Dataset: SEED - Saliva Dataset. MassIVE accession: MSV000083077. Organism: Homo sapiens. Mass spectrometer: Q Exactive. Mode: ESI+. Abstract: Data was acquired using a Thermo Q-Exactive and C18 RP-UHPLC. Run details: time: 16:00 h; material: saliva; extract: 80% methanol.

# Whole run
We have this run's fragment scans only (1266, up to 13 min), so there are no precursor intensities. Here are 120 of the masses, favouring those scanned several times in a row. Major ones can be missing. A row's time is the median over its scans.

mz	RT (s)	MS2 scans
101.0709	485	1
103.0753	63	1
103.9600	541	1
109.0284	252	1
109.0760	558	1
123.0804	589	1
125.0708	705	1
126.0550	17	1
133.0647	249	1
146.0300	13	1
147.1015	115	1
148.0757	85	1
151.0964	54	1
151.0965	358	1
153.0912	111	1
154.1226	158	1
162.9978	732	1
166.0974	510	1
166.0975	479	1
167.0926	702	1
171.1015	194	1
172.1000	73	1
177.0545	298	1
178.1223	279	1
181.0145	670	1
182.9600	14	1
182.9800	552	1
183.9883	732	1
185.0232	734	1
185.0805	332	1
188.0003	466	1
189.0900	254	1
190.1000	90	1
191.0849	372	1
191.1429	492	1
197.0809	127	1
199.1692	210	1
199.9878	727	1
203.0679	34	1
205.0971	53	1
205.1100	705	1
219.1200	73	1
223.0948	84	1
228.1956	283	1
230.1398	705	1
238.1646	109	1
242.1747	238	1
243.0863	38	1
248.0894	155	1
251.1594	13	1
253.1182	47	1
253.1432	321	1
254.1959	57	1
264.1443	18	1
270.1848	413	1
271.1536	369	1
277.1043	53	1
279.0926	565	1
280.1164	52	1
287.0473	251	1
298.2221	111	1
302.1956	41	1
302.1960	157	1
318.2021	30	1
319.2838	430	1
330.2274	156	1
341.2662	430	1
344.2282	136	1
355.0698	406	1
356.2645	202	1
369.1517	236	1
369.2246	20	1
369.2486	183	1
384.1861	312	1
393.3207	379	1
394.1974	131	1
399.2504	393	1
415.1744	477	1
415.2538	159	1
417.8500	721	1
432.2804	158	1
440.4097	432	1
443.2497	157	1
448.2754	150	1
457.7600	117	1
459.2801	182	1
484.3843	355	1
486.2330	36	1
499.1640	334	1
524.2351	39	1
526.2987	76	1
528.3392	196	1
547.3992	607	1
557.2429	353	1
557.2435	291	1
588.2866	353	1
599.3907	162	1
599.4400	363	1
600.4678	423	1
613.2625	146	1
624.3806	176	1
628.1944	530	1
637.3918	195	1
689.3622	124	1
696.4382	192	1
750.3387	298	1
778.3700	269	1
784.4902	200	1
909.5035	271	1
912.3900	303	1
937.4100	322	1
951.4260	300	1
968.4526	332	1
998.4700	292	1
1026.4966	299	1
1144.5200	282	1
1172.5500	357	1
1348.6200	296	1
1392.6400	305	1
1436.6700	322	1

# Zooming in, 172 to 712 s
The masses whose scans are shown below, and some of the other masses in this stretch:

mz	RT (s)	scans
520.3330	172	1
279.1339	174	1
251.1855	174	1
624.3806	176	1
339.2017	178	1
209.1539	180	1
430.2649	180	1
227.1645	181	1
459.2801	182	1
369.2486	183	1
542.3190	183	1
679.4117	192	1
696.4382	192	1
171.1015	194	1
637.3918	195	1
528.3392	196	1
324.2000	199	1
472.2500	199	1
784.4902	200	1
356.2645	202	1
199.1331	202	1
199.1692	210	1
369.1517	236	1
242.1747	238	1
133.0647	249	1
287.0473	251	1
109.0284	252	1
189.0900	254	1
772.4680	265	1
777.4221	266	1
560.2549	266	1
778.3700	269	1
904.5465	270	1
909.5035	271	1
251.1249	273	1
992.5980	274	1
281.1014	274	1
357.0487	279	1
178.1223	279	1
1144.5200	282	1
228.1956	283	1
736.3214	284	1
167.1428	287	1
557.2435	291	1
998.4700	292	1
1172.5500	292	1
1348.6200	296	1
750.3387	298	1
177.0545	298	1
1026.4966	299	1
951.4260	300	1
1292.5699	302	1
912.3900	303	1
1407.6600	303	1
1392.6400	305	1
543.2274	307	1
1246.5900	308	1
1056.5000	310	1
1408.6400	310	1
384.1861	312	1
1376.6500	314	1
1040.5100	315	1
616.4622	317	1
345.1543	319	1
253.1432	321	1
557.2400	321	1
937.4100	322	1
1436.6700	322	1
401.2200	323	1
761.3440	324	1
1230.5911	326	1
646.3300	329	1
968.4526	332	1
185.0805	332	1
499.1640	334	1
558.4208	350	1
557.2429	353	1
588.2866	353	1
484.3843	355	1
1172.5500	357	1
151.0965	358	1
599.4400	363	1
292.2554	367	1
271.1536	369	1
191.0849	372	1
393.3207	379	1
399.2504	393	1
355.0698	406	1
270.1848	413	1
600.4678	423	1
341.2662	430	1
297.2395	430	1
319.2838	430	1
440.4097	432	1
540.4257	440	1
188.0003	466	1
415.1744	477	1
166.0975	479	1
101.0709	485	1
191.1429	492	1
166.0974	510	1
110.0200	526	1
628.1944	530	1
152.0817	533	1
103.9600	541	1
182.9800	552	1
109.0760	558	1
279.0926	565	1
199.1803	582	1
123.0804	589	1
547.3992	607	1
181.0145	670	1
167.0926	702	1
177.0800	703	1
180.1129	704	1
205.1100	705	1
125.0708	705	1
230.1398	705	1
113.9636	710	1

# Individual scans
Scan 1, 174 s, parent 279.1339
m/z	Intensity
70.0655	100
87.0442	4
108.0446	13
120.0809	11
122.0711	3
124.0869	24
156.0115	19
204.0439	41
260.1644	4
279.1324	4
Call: Likely prolyltyrosine, O=C(O)C(Cc1ccc(O)cc1)NC(=O)C1CCCN1 or a close isomer (C14H18N2O4, [M+H]+). Estimated probability 0.71.
Annotated peaks:
  70.0655 C4H8N+
  87.0442 C4H7O2+
  108.0446 C6H6NO+
  120.0809 C8H10N+
  279.1324 C14H19N2O4+ (precursor)

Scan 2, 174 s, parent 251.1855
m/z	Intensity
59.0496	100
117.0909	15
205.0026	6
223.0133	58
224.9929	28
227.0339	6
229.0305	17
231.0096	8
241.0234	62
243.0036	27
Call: Ion C12H27O5+, likely [M+H]+ of C12H26O5; structure open. Some main peaks are unassigned, so the spectrum may be mixed.

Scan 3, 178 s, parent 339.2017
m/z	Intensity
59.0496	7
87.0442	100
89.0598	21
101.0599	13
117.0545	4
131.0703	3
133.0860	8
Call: Ion C15H31O8+, likely [M+H]+ of C15H30O8; structure open. Estimated probability 0.92.
Possible structures for C15H30O8 [M+H]+ (probability):
  COCCOCCOCCOCCOCCOCCC(=O)OC, p=10%
  CCOC(=O)COCCOCCOCCOCCOCCOC, p=4%
  not listed, p=86%
Annotated peaks:
  59.0496 C3H7O+
  87.0442 C4H7O2+
  89.0598 C4H9O2+
  101.0599 C5H9O2+
  133.0860 C6H13O3+

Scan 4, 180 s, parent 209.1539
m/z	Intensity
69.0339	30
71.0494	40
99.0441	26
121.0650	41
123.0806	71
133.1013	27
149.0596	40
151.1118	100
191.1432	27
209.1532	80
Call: Ion C13H21O2+, likely [M+H]+ of C13H20O2; structure open. Estimated probability 0.81.
Annotated peaks:
  69.0339 C4H5O+
  71.0494 C4H7O+
  99.0441 C5H7O2+
  121.0650 C8H9O+ (C5H12O lost)
  123.0806 C8H11O+ (C5H10O lost)
  133.1013 C10H13+ (C3H8O2 lost)
  151.1118 C10H15O+ (C3H6O lost)
  191.1432 C13H19O+ (H2O lost)
  209.1532 C13H21O2+ (precursor)

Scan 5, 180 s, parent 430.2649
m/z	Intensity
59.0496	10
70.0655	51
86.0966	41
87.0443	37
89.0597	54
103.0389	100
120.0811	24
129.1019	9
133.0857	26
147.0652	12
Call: Composition C18H40NO10+; not identified further. Estimated probability 0.96. Likely class: Carboxylic acids and derivatives. This scan alone may not settle the call.
Annotated peaks:
  59.0496 C3H7O+
  87.0443 C4H7O2+
  89.0597 C4H9O2+
  103.0389 C4H7O3+
  133.0857 C6H13O3+
  147.0652 C6H11O4+

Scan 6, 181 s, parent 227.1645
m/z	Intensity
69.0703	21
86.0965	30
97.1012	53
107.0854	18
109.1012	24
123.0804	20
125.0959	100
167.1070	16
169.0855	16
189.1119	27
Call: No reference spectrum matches. No confident formula. Fragments with one fitting formula: 123.0804 C8H11O+, 109.1012 C8H13+, 107.0854 C8H11+, 97.1012 C7H13+, 69.0703 C5H9+.

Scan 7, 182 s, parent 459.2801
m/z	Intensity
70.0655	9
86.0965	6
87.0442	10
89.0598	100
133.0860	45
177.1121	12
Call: Likely decaethylene glycol, OCCOCCOCCOCCOCCOCCOCCOCCOCCOCCO (C20H42O11, [M+H]+). Estimated probability 0.90.
Possible structures for C20H42O11 [M+H]+ (probability):
  decaethylene glycol, OCCOCCOCCOCCOCCOCCOCCOCCOCCOCCO, p=90%
  not listed, p=10%
Annotated peaks:
  87.0442 C4H7O2+
  89.0598 C4H9O2+
  133.0860 C6H13O3+
  177.1121 C8H17O4+

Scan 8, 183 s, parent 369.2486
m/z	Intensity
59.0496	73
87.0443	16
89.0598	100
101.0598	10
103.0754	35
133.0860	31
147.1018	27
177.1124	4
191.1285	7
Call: Ion C17H37O8+, likely [M+H]+ of C17H36O8; structure open. Estimated probability 0.98.
Annotated peaks:
  59.0496 C3H7O+
  87.0443 C4H7O2+
  89.0598 C4H9O2+
  101.0598 C5H9O2+
  103.0754 C5H11O2+
  133.0860 C6H13O3+
  147.1018 C7H15O3+
  191.1285 C9H19O4+

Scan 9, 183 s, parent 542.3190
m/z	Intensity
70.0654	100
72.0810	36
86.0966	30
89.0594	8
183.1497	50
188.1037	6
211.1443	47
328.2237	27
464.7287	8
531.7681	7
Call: Ion C25H44N5O8+, likely [M+H]+ of C25H43N5O8; structure open. Estimated probability 0.96.
Possible structures for C25H43N5O8 [M+H]+ (probability):
  CC(C)CC(NC(=O)C1CCCN1C(=O)C(NC(=O)C(N)CC(=O)O)C(C)C)C(=O)NC(C(=O)O)C(C)C (in silico), p=14%
  CCC(C)C(NC(=O)C1CCCN1C(=O)C(NC(=O)C(N)CC(=O)O)C(C)C)C(=O)NC(C(=O)O)C(C)C (in silico), p=6%
  not listed, p=80%
Annotated peaks:
  70.0654 C4H8N+
  72.0810 C4H10N+
  86.0966 C5H12N+
  89.0594 C4H9O2+
  183.1497 C10H19N2O+
  188.1037 C7H14N3O3+
  211.1443 C11H19N2O2+
  328.2237 C16H30N3O4+

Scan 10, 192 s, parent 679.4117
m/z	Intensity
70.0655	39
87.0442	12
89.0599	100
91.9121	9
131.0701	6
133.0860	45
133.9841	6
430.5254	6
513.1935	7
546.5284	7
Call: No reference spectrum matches. No confident formula. Fragments with one fitting formula: 133.0860 C6H13O3+, 89.0599 C4H9O2+, 87.0442 C4H7O2+, 70.0655 C4H8N+.

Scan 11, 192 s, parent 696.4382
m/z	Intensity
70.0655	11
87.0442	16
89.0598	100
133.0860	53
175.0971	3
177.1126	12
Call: Likely HO-PEG15-OH, OCCOCCOCCOCCOCCOCCOCCOCCOCCOCCOCCOCCOCCOCCOCCO (C30H62O16, [M+NH4]+). Estimated probability 0.89.
Possible structures for C30H62O16 [M+NH4]+ (probability):
  HO-PEG15-OH, OCCOCCOCCOCCOCCOCCOCCOCCOCCOCCOCCOCCOCCOCCOCCO, p=89%
  not listed, p=11%
Annotated peaks:
  87.0442 C4H7O2+
  89.0598 C4H9O2+
  133.0860 C6H13O3+
  177.1126 C8H17O4+

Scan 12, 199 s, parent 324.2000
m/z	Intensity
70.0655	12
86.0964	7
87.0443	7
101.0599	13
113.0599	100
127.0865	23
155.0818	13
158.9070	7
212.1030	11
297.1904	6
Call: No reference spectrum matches. Ranked ion formulas (unconfirmed): C18H30NO2S+ 0.10. Fragments with one fitting formula: 155.0818 C7H11N2O2+, 127.0865 C6H11N2O+, 113.0599 C6H9O2+, 101.0599 C5H9O2+, 87.0443 C4H7O2+, 86.0964 C5H12N+, 70.0655 C4H8N+.

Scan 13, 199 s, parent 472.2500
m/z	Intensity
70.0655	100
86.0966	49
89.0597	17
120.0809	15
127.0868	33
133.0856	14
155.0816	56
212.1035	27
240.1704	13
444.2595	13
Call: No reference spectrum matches. No confident formula. Fragments with one fitting formula: 155.0816 C7H11N2O2+, 127.0868 C6H11N2O+, 120.0809 C8H10N+, 89.0597 C4H9O2+, 86.0966 C5H12N+, 70.0655 C4H8N+.

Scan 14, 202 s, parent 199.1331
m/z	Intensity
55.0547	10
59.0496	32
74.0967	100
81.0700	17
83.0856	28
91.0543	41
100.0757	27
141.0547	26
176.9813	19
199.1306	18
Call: Best ion formula, uncertain: C11H19O3+. Another ion of the same compound would help confirm this. Estimated probability 0.82.
Annotated peaks:
  55.0547 C4H7+
  59.0496 C3H7O+
  81.0700 C6H9+
  83.0856 C6H11+
  91.0543 C7H7+
  141.0547 C7H9O3+ (C4H10 lost)
  199.1306 C11H19O3+ (precursor)

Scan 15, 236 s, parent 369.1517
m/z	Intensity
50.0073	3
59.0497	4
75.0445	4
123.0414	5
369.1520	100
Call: Best ion formula, uncertain: C16H26NaO8+. Estimated probability 0.80.
Annotated peaks:
  59.0497 C3H7O+
  75.0445 C3H7O2+
  123.0414 C5H8NaO2+
  369.1520 C16H26NaO8+ (precursor)

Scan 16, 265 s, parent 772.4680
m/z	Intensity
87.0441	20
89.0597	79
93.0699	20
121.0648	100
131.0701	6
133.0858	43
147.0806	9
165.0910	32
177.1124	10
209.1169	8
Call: Likely OCCOCCOCCOCCOCCOCCOCCOCCOCCOCCOCCOCCOCCOCCOCCOc1ccccc1 (C36H66O16, [M+NH4]+). Estimated probability 0.72.
Possible structures for C36H66O16 [M+NH4]+ (probability):
  OCCOCCOCCOCCOCCOCCOCCOCCOCCOCCOCCOCCOCCOCCOCCOc1ccccc1, p=72%
  not listed, p=28%
Annotated peaks:
  87.0441 C4H7O2+
  89.0597 C4H9O2+
  93.0699 C7H9+
  121.0648 C8H9O+
  131.0701 C6H11O3+
  133.0858 C6H13O3+
  147.0806 C10H11O+
  165.0910 C10H13O2+
  177.1124 C8H17O4+
  209.1169 C12H17O3+

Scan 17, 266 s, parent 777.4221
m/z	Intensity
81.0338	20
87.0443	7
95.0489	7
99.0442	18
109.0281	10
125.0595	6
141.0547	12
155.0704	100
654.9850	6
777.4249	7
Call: Elutes with scan 16, and together they fit one molecule, C36H66O16, as [M+NH4]+ there and [M+Na]+ here. Tentatively OCCOCCOCCOCCOCCOCCOCCOCCOCCOCCOCCOCCOCCOCCOCCOc1ccccc1 (C36H66O16, [M+Na]+). Another ion of the same compound would help confirm this. Estimated probability 0.67.
Annotated peaks:
  81.0338 C5H5O+
  87.0443 C4H7O2+
  95.0489 C6H7O+
  99.0442 C5H7O2+
  109.0281 C6H5O2+
  125.0595 C7H9O2+
  141.0547 C7H9O3+
  155.0704 C8H11O3+
  777.4249 C36H66NaO16+ (precursor)

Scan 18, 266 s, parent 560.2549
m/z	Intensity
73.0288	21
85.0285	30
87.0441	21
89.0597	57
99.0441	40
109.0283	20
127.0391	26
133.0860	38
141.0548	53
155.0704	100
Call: Ion C22H42NO15+, likely [M+NH4]+ of C22H38O15; structure open. Estimated probability 0.84.
Annotated peaks:
  73.0288 C3H5O2+
  85.0285 C4H5O2+
  87.0441 C4H7O2+
  89.0597 C4H9O2+
  99.0441 C5H7O2+
  109.0283 C6H5O2+
  127.0391 C6H7O3+
  133.0860 C6H13O3+
  141.0548 C7H9O3+
  155.0704 C8H11O3+

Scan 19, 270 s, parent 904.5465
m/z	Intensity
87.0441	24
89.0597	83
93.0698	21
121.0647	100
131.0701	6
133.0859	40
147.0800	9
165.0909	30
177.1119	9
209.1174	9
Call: Tentatively OCCOCCOCCOCCOCCOCCOCCOCCOCCOCCOCCOCCOCCOCCOCCOCCOCCOCCOc1ccccc1 (C42H78O19, [M+NH4]+). Estimated probability 0.64.
Possible structures for C42H78O19 [M+NH4]+ (probability):
  OCCOCCOCCOCCOCCOCCOCCOCCOCCOCCOCCOCCOCCOCCOCCOCCOCCOCCOc1ccccc1, p=64%
  not listed, p=36%
Annotated peaks:
  87.0441 C4H7O2+
  89.0597 C4H9O2+
  93.0698 C7H9+
  121.0647 C8H9O+
  131.0701 C6H11O3+
  133.0859 C6H13O3+
  147.0800 C10H11O+
  165.0909 C10H13O2+
  177.1119 C8H17O4+
  209.1174 C12H17O3+

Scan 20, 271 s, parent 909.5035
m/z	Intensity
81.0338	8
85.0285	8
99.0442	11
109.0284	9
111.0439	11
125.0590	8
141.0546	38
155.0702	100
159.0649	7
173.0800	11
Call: Comes out with scan 19, and the two masses fit one molecule, C42H78O19, as [M+NH4]+ there and [M+Na]+ here. Tentatively OCCOCCOCCOCCOCCOCCOCCOCCOCCOCCOCCOCCOCCOCCOCCOCCOCCOCCOc1ccccc1 (C42H78O19, [M+Na]+). Another ion of the same compound would help confirm this. Estimated probability 0.59.
Annotated peaks:
  81.0338 C5H5O+
  85.0285 C4H5O2+
  99.0442 C5H7O2+
  109.0284 C6H5O2+
  111.0439 C6H7O2+
  125.0590 C7H9O2+
  141.0546 C7H9O3+
  155.0702 C8H11O3+
  159.0649 C7H11O4+
  173.0800 C8H13O4+

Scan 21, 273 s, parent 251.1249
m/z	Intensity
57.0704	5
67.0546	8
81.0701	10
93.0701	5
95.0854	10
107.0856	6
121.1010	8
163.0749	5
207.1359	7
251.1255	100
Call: Best ion formula, uncertain: C12H20NaO4+. Another ion of the same compound would help confirm this. Estimated probability 0.57.
Annotated peaks:
  57.0704 C4H9+
  67.0546 C5H7+
  81.0701 C6H9+
  93.0701 C7H9+
  95.0854 C7H11+
  107.0856 C8H11+
  121.1010 C9H13+
  163.0749 C10H11O2+
  207.1359 C11H20NaO2+ (CO2 lost)
  251.1255 C12H20NaO4+ (precursor)

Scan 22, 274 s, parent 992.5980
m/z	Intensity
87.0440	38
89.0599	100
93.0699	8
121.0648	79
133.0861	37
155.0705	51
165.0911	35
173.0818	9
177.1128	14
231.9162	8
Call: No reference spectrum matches. No confident formula. Fragments with one fitting formula: 155.0705 C8H11O3+, 133.0861 C6H13O3+, 121.0648 C8H9O+, 93.0699 C7H9+, 89.0599 C4H9O2+, 87.0440 C4H7O2+.

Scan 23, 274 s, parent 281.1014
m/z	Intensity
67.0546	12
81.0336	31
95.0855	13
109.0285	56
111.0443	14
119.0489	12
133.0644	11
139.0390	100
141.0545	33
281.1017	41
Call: Best ion formula, uncertain: C14H17O6+. Estimated probability 0.56.
Annotated peaks:
  67.0546 C5H7+
  81.0336 C5H5O+
  95.0855 C7H11+
  109.0285 C6H5O2+
  111.0443 C6H7O2+
  119.0489 C8H7O+
  133.0644 C9H9O+
  139.0390 C7H7O3+
  141.0545 C7H9O3+
  281.1017 C14H17O6+ (precursor)

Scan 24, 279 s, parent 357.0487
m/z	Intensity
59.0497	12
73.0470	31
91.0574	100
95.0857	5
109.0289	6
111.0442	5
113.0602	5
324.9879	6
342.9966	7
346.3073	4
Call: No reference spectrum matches. No confident formula. Fragments with one fitting formula: 111.0442 C6H7O2+, 109.0289 C6H5O2+, 59.0497 C3H7O+.

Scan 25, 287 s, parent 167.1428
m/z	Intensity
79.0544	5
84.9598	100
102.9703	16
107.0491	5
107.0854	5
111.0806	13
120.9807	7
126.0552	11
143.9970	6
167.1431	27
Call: Composition C11H19O+; not identified further. Another ion of the same compound would help confirm this. Some main peaks are unassigned, so the spectrum may be mixed.

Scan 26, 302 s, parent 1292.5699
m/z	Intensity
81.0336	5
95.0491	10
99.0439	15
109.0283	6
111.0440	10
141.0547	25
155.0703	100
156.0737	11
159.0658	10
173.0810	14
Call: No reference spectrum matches. No confident formula. Fragments with one fitting formula: 155.0703 C8H11O3+, 141.0547 C7H9O3+, 111.0440 C6H7O2+, 109.0283 C6H5O2+, 95.0491 C6H7O+, 81.0336 C5H5O+.

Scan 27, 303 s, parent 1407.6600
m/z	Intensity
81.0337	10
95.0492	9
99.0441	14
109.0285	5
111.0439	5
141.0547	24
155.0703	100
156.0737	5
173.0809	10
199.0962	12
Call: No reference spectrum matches. No confident formula. Fragments with one fitting formula: 155.0703 C8H11O3+, 141.0547 C7H9O3+, 109.0285 C6H5O2+, 99.0441 C5H7O2+, 95.0492 C6H7O+, 81.0337 C5H5O+.

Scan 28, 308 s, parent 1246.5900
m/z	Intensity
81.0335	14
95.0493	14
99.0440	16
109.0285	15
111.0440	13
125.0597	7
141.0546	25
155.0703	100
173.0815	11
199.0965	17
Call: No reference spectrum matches. No confident formula. Fragments with one fitting formula: 155.0703 C8H11O3+, 141.0546 C7H9O3+, 125.0597 C7H9O2+, 111.0440 C6H7O2+, 109.0285 C6H5O2+, 99.0440 C5H7O2+, 95.0493 C6H7O+, 81.0335 C5H5O+.

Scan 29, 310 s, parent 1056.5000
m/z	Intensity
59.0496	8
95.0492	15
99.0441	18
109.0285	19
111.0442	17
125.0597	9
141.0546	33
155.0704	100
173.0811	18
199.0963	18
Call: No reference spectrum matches. No confident formula. Fragments with one fitting formula: 155.0704 C8H11O3+, 141.0546 C7H9O3+, 125.0597 C7H9O2+, 111.0442 C6H7O2+, 109.0285 C6H5O2+, 99.0441 C5H7O2+, 95.0492 C6H7O+, 59.0496 C3H7O+.

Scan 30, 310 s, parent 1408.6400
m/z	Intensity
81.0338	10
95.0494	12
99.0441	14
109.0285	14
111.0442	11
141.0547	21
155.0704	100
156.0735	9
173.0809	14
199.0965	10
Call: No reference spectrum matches. No confident formula. Fragments with one fitting formula: 155.0704 C8H11O3+, 141.0547 C7H9O3+, 111.0442 C6H7O2+, 109.0285 C6H5O2+, 99.0441 C5H7O2+, 95.0494 C6H7O+, 81.0338 C5H5O+.

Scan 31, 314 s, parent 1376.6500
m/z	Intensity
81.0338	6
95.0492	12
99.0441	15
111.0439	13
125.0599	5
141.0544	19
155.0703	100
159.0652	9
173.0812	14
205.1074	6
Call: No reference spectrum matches. No confident formula. Fragments with one fitting formula: 155.0703 C8H11O3+, 99.0441 C5H7O2+, 95.0492 C6H7O+, 81.0338 C5H5O+.

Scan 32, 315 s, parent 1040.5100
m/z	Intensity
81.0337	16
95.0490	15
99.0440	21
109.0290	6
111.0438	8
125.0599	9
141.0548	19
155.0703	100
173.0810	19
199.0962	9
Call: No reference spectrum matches. No confident formula. Fragments with one fitting formula: 155.0703 C8H11O3+, 141.0548 C7H9O3+, 125.0599 C7H9O2+, 109.0290 C6H5O2+, 99.0440 C5H7O2+, 81.0337 C5H5O+.

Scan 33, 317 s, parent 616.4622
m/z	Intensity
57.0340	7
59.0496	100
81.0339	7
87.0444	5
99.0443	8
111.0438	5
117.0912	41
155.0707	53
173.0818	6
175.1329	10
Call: Likely PPG (10), CC(O)COC(C)COC(C)COC(C)COC(C)COC(C)COC(C)COC(C)COC(C)COC(C)CO (C30H62O11, [M+NH4]+). Estimated probability 0.76.
Possible structures for C30H62O11 [M+NH4]+ (probability):
  PPG (10), CC(O)COC(C)COC(C)COC(C)COC(C)COC(C)COC(C)COC(C)COC(C)COC(C)CO, p=76%
  CC(O)COC(C)COC(C)COC(C)COC(C)COCC(C)OCC(C)OCC(C)OCC(C)OCC(C)O, p=6%
  not listed, p=18%
Annotated peaks:
  57.0340 C3H5O+
  59.0496 C3H7O+
  81.0339 C5H5O+
  87.0444 C4H7O2+
  99.0443 C5H7O2+
  111.0438 C6H7O2+
  117.0912 C6H13O2+
  155.0707 C8H11O3+
  173.0818 C8H13O4+
  175.1329 C9H19O3+

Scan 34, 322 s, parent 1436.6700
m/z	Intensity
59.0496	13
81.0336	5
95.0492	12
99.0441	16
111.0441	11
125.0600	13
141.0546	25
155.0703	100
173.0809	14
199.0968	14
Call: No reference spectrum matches. No confident formula. Fragments with one fitting formula: 155.0703 C8H11O3+, 141.0546 C7H9O3+, 125.0600 C7H9O2+, 111.0441 C6H7O2+, 99.0441 C5H7O2+, 95.0492 C6H7O+, 81.0336 C5H5O+, 59.0496 C3H7O+.

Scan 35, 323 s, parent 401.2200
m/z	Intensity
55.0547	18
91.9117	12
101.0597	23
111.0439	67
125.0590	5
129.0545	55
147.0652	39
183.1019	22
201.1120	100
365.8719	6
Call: Possibly a dimer of the ion at 201.1120. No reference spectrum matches. Ranked ion formulas (unconfirmed): C19H34N2O5P+ 0.09. Fragments with one fitting formula: 129.0545 C6H9O3+, 101.0597 C5H9O2+, 55.0547 C4H7+.

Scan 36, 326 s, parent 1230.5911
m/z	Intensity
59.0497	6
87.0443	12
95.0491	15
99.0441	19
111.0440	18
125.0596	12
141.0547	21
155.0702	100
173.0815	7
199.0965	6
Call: Best ion formula, uncertain: C59H92NO26+. Estimated probability 0.69.
Annotated peaks:
  59.0497 C3H7O+
  87.0443 C4H7O2+
  95.0491 C6H7O+
  99.0441 C5H7O2+
  111.0440 C6H7O2+
  125.0596 C7H9O2+
  141.0547 C7H9O3+
  155.0702 C8H11O3+
  173.0815 C8H13O4+
  199.0965 C10H15O4+

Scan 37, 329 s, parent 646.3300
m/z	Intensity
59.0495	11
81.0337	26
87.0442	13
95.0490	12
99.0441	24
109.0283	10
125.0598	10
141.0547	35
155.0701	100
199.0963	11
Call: Best ion formula, uncertain: C27H52NO16+. Estimated probability 0.74.
Annotated peaks:
  59.0495 C3H7O+
  81.0337 C5H5O+
  87.0442 C4H7O2+
  95.0490 C6H7O+
  99.0441 C5H7O2+
  109.0283 C6H5O2+
  125.0598 C7H9O2+
  141.0547 C7H9O3+
  155.0701 C8H11O3+
  199.0963 C10H15O4+

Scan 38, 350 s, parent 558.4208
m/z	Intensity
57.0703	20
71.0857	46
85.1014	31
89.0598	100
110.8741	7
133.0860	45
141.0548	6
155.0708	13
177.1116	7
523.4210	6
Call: Tentatively CCCCCCCCCOCCOCCOCCOCCOCCOCCOCCOCCOCCO (C27H56O10, [M+NH4]+). Estimated probability 0.53. Likely class: Organooxygen compounds.
Possible structures for C27H56O10 [M+NH4]+ (probability):
  CCCCCCCCCOCCOCCOCCOCCOCCOCCOCCOCCOCCO, p=53%
  not listed, p=47%
Annotated peaks:
  57.0703 C4H9+
  71.0857 C5H11+
  85.1014 C6H13+
  89.0598 C4H9O2+
  133.0860 C6H13O3+
  141.0548 C7H9O3+
  155.0708 C8H11O3+
  177.1116 C8H17O4+

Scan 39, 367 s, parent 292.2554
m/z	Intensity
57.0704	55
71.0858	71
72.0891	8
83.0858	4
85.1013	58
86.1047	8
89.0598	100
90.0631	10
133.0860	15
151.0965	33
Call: Ion C16H35O4+, likely [M+H]+ of C16H34O4; structure open. What was isolated is the M+1 isotope of that ion. Estimated probability 0.79.

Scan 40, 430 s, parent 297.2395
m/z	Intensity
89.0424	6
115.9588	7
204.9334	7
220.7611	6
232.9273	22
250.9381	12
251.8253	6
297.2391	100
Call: Reads as inorganic or metal-containing ion. This scan alone may not settle the call. Estimated probability 0.78.

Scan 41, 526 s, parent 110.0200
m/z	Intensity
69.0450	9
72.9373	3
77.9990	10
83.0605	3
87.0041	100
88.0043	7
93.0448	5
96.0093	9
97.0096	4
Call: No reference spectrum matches. No confident formula.

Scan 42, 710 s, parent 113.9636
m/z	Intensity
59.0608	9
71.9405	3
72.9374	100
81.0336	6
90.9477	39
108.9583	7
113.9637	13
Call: Likely iron adduct ion: FeC2H4NO+. Estimated probability 0.97.

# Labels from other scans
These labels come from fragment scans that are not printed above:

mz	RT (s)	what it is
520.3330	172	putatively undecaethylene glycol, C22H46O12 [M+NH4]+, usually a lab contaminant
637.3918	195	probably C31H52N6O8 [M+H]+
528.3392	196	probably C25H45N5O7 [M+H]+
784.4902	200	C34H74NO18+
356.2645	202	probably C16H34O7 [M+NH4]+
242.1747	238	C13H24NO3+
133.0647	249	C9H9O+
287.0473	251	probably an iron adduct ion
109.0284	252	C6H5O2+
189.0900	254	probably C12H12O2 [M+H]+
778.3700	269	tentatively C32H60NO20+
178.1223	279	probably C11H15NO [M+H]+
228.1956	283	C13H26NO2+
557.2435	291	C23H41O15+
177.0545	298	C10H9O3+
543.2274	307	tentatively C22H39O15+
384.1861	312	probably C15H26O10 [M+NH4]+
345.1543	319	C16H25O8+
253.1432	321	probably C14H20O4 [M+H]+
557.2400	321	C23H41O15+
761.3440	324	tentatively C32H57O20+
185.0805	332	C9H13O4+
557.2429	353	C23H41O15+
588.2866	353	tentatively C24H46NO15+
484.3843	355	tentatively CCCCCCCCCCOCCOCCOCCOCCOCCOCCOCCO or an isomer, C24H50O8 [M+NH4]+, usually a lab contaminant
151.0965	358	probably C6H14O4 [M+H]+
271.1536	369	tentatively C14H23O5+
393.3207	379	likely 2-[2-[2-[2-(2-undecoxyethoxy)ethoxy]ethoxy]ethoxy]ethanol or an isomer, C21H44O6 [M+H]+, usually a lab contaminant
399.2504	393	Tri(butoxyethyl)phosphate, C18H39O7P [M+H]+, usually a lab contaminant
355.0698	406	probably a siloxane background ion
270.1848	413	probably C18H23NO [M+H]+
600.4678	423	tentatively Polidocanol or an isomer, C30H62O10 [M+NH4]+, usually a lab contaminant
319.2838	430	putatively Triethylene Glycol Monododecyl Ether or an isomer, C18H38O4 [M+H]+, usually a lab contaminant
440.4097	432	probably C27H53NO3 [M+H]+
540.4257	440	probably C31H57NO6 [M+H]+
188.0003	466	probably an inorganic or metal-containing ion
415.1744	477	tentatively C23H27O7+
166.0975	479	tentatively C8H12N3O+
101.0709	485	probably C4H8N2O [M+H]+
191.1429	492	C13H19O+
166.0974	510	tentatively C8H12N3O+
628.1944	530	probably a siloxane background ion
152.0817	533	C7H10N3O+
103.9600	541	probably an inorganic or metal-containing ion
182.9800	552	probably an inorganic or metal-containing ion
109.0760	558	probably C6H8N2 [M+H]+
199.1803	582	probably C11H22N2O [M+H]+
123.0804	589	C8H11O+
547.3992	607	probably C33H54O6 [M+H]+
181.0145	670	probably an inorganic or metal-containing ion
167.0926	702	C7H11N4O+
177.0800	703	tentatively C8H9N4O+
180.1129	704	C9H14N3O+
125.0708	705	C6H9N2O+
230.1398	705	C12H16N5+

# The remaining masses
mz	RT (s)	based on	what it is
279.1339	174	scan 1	likely prolyltyrosine or an isomer, C14H18N2O4 [M+H]+
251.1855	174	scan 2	probably C12H26O5 [M+H]+ (the spectrum may be mixed)
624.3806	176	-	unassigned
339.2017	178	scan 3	probably C15H30O8 [M+H]+
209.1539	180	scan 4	probably C13H20O2 [M+H]+
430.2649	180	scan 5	probably C18H40NO10+
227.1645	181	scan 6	unassigned
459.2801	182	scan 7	likely decaethylene glycol, C20H42O11 [M+H]+, usually a lab contaminant
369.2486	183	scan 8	probably C17H36O8 [M+H]+
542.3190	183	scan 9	probably C25H43N5O8 [M+H]+
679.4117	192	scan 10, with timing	probably [M+H]+ of the molecule that gives 696.4382 (likely HO-PEG15-OH), usually a lab contaminant
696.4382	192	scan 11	likely HO-PEG15-OH, C30H62O16 [M+NH4]+, usually a lab contaminant
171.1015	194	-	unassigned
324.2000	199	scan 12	unassigned
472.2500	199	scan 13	unassigned
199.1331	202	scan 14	tentatively C11H19O3+
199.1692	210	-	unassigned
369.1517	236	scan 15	tentatively C16H26NaO8+
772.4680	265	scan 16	likely OCCOCCOCCOCCOCCOCCOCCOCCOCCOCCOCCOCCOCCOCCOCCOc1ccccc1, C36H66O16 [M+NH4]+, usually a lab contaminant
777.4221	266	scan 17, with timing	probably [M+Na]+ of the molecule that gives 772.4680 (C36H66O16), usually a lab contaminant
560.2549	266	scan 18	probably C22H38O15 [M+NH4]+
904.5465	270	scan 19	tentatively OCCOCCOCCOCCOCCOCCOCCOCCOCCOCCOCCOCCOCCOCCOCCOCCOCCOCCOc1ccccc1, C42H78O19 [M+NH4]+, usually a lab contaminant
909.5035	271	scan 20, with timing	probably [M+Na]+ of the molecule that gives 904.5465 (C42H78O19), usually a lab contaminant
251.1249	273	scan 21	tentatively C12H20NaO4+
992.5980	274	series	likely an ethoxylated polymer, one of a series 44.026 Da apart in neutral mass
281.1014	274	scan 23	tentatively C14H17O6+
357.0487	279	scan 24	unassigned
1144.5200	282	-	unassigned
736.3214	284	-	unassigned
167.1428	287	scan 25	probably C11H19O+ (the spectrum may be mixed)
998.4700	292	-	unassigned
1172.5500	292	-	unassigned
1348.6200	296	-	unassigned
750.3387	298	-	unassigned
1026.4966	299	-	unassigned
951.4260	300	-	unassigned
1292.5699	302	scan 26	unassigned
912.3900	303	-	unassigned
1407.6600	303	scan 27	unassigned
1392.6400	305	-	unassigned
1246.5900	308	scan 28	unassigned
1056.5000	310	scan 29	unassigned
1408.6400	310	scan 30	unassigned
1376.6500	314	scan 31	unassigned
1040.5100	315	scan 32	unassigned
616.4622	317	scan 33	likely PPG (10), C30H62O11 [M+NH4]+, usually a lab contaminant
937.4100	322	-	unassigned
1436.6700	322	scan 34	unassigned
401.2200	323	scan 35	unassigned
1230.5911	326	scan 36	tentatively C59H92NO26+
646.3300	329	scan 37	tentatively C27H52NO16+
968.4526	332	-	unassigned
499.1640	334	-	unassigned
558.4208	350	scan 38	tentatively CCCCCCCCCOCCOCCOCCOCCOCCOCCOCCOCCOCCO, C27H56O10 [M+NH4]+, usually a lab contaminant
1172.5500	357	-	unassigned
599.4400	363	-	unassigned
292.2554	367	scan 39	perhaps an isotope peak of C16H35O4+
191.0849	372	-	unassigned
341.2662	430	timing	probably [M+Na]+ of the molecule that gives 319.2838 (putatively Triethylene Glycol Monododecyl Ether or an isomer), usually a lab contaminant
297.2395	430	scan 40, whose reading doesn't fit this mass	unassigned
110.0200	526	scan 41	unassigned
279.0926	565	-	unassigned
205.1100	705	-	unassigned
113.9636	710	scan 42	probably an iron adduct ion

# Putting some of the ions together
- At 192 s, 2 masses probably come from one molecule, likely HO-PEG15-OH (C30H62O16), usually a lab contaminant: 696.4382 [M+NH4]+ and 679.4117 [M+H]+.
- At 265 s, 2 masses probably come from one molecule, likely OCCOCCOCCOCCOCCOCCOCCOCCOCCOCCOCCOCCOCCOCCOCCOc1ccccc1 (C36H66O16), usually a lab contaminant: 772.4680 [M+NH4]+ and 777.4221 [M+Na]+.
- At 270 s, 2 masses probably come from one molecule, tentatively OCCOCCOCCOCCOCCOCCOCCOCCOCCOCCOCCOCCOCCOCCOCCOCCOCCOCCOc1ccccc1 (C42H78O19), usually a lab contaminant: 904.5465 [M+NH4]+ and 909.5035 [M+Na]+.
- At 430 s, 2 masses probably come from one molecule, putatively Triethylene Glycol Monododecyl Ether or an isomer (C18H38O4), usually a lab contaminant: 319.2838 [M+H]+ and 341.2662 [M+Na]+.